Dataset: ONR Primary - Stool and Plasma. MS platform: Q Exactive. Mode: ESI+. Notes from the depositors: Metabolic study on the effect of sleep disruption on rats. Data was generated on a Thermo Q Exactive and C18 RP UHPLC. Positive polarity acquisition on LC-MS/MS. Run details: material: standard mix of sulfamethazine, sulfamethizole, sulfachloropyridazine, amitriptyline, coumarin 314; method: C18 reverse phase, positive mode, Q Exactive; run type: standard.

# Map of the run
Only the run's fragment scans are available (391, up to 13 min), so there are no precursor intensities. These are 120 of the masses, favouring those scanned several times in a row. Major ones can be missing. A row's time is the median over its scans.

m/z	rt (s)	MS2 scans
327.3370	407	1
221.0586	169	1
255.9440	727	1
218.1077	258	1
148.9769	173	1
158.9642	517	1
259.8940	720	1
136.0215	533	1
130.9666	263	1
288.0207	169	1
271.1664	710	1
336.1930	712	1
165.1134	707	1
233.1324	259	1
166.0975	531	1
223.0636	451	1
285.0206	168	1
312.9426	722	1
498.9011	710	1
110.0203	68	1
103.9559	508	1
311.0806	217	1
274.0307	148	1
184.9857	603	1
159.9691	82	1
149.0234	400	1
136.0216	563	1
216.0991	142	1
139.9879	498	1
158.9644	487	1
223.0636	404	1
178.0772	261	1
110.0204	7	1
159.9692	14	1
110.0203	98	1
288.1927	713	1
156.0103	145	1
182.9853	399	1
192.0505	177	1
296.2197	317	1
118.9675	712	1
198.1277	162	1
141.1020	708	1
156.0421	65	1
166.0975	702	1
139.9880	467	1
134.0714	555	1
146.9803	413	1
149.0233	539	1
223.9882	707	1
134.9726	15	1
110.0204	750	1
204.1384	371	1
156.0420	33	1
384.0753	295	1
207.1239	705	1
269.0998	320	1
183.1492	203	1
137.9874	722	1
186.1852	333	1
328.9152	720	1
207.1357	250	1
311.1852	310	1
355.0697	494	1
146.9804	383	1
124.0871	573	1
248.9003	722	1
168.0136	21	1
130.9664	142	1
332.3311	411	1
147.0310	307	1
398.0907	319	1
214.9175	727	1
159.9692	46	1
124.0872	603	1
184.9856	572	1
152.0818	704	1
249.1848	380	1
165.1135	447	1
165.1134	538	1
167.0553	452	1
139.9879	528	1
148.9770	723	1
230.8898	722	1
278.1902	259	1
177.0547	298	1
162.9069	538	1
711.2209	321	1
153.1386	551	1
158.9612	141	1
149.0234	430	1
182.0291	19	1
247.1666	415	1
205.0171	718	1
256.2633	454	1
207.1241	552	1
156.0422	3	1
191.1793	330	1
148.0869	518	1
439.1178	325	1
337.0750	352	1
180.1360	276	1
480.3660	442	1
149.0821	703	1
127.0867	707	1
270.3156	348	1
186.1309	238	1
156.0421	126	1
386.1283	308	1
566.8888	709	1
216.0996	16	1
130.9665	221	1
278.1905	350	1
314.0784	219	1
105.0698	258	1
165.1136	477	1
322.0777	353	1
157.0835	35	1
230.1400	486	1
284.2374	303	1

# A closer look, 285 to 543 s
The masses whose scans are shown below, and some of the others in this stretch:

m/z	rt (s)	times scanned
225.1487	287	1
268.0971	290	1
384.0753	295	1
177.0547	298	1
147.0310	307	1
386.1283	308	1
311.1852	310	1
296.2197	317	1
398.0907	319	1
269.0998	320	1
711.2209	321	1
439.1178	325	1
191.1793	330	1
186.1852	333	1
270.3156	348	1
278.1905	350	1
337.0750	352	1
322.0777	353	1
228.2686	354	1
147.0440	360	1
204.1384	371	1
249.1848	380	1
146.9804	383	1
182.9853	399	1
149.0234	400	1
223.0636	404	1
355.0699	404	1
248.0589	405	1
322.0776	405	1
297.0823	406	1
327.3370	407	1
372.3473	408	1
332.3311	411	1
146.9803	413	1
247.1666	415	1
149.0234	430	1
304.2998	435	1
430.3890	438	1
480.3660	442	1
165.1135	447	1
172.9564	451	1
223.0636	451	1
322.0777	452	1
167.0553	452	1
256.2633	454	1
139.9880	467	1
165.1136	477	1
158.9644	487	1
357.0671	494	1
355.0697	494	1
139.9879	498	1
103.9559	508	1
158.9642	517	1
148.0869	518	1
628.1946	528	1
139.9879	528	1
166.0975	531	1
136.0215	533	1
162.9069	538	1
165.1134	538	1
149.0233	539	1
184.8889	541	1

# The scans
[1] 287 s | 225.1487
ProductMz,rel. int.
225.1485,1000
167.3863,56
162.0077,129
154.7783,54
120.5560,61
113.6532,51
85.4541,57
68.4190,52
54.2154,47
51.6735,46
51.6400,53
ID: Ion formula C13H21O3+; adduct and structure open. This scan alone may not settle the call.

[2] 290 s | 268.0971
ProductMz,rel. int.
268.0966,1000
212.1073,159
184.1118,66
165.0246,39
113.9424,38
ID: Tentative composition C16H14NO3+. (p = 0.52).
Annotated peaks:
- 184.1118 = C13H14N+
- 212.1073 = C14H14NO+
- 268.0966 = C16H14NO3+ precursor

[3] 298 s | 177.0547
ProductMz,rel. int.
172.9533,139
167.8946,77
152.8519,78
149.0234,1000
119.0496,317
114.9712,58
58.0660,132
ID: [M+H-H2O]+ of C10H10O4, probably Monoethyl phthalate, CCOC(=O)c1ccccc1C(=O)O. (p = 0.71).
Annotated peaks:
- 119.0496 = C8H7O+
- 149.0234 = C8H5O3+
Structure candidates for C10H10O4 [M+H-H2O]+, most likely first:
- Monoethyl phthalate, CCOC(=O)c1ccccc1C(=O)O: 0.71
- not listed: 0.29

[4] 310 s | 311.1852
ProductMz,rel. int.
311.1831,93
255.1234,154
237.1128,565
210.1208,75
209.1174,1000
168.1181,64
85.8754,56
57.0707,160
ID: Likely formula C17H26O5 ([M+H]+, ion C17H27O5+). (p = 0.81).
Annotated peaks:
- 57.0707 = C4H9+
- 209.1174 = C12H17O3+
- 237.1128 = C13H17O4+
- 255.1234 = C13H19O5+
- 311.1831 = C17H27O5+ precursor

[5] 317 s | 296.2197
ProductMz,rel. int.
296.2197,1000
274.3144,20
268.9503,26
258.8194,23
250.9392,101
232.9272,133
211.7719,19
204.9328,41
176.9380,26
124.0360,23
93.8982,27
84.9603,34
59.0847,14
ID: Likely inorganic or metal-containing ion. (p = 0.80)

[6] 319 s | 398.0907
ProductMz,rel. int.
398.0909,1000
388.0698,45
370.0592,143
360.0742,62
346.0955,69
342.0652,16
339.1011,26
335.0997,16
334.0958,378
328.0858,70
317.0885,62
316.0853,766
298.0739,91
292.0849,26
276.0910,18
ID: Formula candidates: C17H20NO8S+ 0.52. If C17H20NO8S+: fragments: 370.0592 C15H16NO8S+, 360.0742 C14H18NO8S+, 328.0858 C14H18NO6S+, 316.0853 C13H18NO6S+, 298.0739 C13H16NO5S+. Losses from the precursor: C2H4 to 370.0592.

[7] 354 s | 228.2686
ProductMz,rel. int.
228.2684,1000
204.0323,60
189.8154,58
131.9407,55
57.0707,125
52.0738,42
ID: Ion formula C15H34N+; adduct and structure open.

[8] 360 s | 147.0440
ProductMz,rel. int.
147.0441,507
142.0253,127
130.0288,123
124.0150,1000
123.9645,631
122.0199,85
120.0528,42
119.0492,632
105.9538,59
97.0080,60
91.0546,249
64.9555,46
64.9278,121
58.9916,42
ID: Ion formula C9H7O2+; adduct and structure open. May be an in-source fragment. Some main peaks are unassigned, so the spectrum may be mixed.

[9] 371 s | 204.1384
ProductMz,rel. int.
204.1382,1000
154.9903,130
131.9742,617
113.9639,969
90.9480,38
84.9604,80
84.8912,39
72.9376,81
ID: Tentative composition C13H18NO+. This ion alone may not settle the call. Some main peaks are unassigned, so the spectrum may be mixed.

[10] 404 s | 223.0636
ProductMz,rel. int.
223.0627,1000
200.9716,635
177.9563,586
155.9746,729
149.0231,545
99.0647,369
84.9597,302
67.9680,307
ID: Likely inorganic or metal-containing ion. (p = 0.80)

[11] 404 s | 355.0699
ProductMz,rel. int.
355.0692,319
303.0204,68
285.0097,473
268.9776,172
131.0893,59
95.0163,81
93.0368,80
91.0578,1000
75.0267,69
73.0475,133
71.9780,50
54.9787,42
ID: Likely siloxane background ion. (p = 0.95)

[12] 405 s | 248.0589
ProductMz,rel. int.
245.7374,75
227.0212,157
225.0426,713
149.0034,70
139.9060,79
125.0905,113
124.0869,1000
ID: Likely siloxane background ion. (p = 0.95)

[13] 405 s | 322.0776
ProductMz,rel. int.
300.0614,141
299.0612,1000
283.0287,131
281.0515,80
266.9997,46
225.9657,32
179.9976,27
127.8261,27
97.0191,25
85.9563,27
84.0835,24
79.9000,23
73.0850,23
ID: Likely siloxane background ion. (p = 0.95)

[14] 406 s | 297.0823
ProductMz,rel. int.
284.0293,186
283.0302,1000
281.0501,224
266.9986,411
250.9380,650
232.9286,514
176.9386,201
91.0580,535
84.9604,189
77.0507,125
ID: Likely metal adduct ion. This scan alone may not settle the call. (p = 0.71)

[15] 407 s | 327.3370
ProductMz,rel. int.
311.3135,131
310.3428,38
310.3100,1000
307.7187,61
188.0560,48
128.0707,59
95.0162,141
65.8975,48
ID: Tentatively palmitoylputrescine, CCCCCCCCCCCCCCCC(=O)NCCCCN or a related isomer (C20H42N2O, [M+H]+). (p = 0.53).
Annotated peaks:
- 310.3100 = C20H40NO+

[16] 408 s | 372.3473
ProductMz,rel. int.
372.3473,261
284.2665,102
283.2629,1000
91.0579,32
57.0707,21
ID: [M]+ of C22H46NO3; probably 2-hexadecanoyloxyethyl-(2-hydroxyethyl)-dimethylazanium, CCCCCCCCCCCCCCCC(=O)OCC[N+](C)(C)CCO or a near isomer. (p = 0.79).
Annotated peaks:
- 283.2629 = C18H35O2+
- 372.3473 = C22H46NO3+ precursor

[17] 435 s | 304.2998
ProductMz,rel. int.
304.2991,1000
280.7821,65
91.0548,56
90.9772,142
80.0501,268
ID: Tentatively Cetylpyridinium, CCCCCCCCCCCCCCCC[n+]1ccccc1 or a related isomer (C21H38N, [M]+). (p = 0.59).
Annotated peaks:
- 80.0501 = C5H6N+
- 91.0548 = C7H7+
- 304.2991 = C21H38N+ precursor

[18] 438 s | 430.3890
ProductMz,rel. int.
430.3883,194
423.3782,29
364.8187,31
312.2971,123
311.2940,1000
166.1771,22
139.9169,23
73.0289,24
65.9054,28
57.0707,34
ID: Tentative composition C25H52NO4+. This scan alone may not settle the call. (p = 0.84).
Annotated peaks:
- 311.2940 = C20H39O2+
- 430.3883 = C25H52NO4+ precursor

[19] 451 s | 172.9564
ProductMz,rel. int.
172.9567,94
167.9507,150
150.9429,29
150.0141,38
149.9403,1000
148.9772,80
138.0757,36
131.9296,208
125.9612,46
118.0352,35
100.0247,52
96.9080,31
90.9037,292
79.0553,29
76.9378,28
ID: Likely inorganic or metal-containing ion. (p = 0.80)

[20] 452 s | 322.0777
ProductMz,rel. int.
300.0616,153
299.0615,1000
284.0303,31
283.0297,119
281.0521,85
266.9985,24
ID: Likely siloxane background ion. (p = 0.95)

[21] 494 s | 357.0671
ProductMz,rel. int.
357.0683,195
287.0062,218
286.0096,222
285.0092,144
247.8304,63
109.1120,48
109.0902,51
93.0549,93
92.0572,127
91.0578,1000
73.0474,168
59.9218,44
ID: Formula candidates: C15H18ClN2O4S+ 0.30; C14H18N2O5PS+ 0.08.

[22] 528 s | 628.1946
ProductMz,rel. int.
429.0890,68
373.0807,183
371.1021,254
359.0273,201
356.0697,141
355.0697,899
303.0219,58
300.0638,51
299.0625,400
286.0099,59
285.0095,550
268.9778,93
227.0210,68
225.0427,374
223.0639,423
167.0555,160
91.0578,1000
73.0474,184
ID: Likely siloxane background ion. (p = 0.95)

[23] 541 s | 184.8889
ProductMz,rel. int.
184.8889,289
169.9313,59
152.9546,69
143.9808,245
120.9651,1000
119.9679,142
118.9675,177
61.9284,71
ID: Likely inorganic or metal-containing ion. (p = 0.80)

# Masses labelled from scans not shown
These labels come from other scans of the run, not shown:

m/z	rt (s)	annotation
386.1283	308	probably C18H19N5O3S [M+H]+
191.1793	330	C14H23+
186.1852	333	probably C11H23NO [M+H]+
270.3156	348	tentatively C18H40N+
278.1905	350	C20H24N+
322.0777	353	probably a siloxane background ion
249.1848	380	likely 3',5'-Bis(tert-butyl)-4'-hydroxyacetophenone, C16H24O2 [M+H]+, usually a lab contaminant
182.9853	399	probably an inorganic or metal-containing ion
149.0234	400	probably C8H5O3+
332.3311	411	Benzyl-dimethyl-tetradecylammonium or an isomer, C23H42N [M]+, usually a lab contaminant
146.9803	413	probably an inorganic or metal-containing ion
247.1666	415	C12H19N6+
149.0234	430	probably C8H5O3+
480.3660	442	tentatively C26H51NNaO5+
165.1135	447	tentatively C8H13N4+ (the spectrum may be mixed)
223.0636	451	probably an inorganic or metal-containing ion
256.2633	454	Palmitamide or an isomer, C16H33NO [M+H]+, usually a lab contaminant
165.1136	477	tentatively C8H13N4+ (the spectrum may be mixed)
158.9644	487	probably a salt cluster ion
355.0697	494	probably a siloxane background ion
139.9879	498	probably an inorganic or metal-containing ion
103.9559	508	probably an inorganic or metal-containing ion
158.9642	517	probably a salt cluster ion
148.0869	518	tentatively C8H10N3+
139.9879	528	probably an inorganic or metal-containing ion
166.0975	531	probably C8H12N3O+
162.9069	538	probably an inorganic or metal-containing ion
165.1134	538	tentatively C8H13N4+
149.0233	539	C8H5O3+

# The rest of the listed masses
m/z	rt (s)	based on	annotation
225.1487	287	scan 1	probably C13H21O3+
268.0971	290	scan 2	tentatively C16H14NO3+
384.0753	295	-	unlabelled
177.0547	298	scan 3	likely Monoethyl phthalate, C10H10O4 [M+H-H2O]+, usually a lab contaminant
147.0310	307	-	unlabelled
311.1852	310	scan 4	probably C17H26O5 [M+H]+
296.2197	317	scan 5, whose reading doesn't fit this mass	unlabelled
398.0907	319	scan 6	unlabelled
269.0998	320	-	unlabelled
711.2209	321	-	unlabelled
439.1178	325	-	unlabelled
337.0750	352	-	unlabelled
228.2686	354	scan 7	probably C15H34N+
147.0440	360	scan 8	probably C9H7O2+ (the spectrum may be mixed)
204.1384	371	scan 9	tentatively C13H18NO+ (the spectrum may be mixed)
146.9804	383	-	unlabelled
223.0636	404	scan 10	probably an inorganic or metal-containing ion
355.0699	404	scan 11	probably a siloxane background ion
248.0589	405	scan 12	probably a siloxane background ion
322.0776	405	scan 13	probably a siloxane background ion
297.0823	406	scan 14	probably a metal adduct ion
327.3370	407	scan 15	tentatively palmitoylputrescine or an isomer, C20H42N2O [M+H]+
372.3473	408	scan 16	likely 2-hexadecanoyloxyethyl-(2-hydroxyethyl)-dimethylazanium or an isomer, C22H46NO3 [M]+
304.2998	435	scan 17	tentatively Cetylpyridinium or an isomer, C21H38N [M]+, usually a lab contaminant
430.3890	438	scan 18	tentatively C25H52NO4+
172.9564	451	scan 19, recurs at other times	probably an inorganic or metal-containing ion (perhaps background, or a peak's tail)
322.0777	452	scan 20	probably a siloxane background ion
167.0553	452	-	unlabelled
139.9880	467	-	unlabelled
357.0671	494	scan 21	unlabelled
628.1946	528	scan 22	probably a siloxane background ion
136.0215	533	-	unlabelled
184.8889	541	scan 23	probably an inorganic or metal-containing ion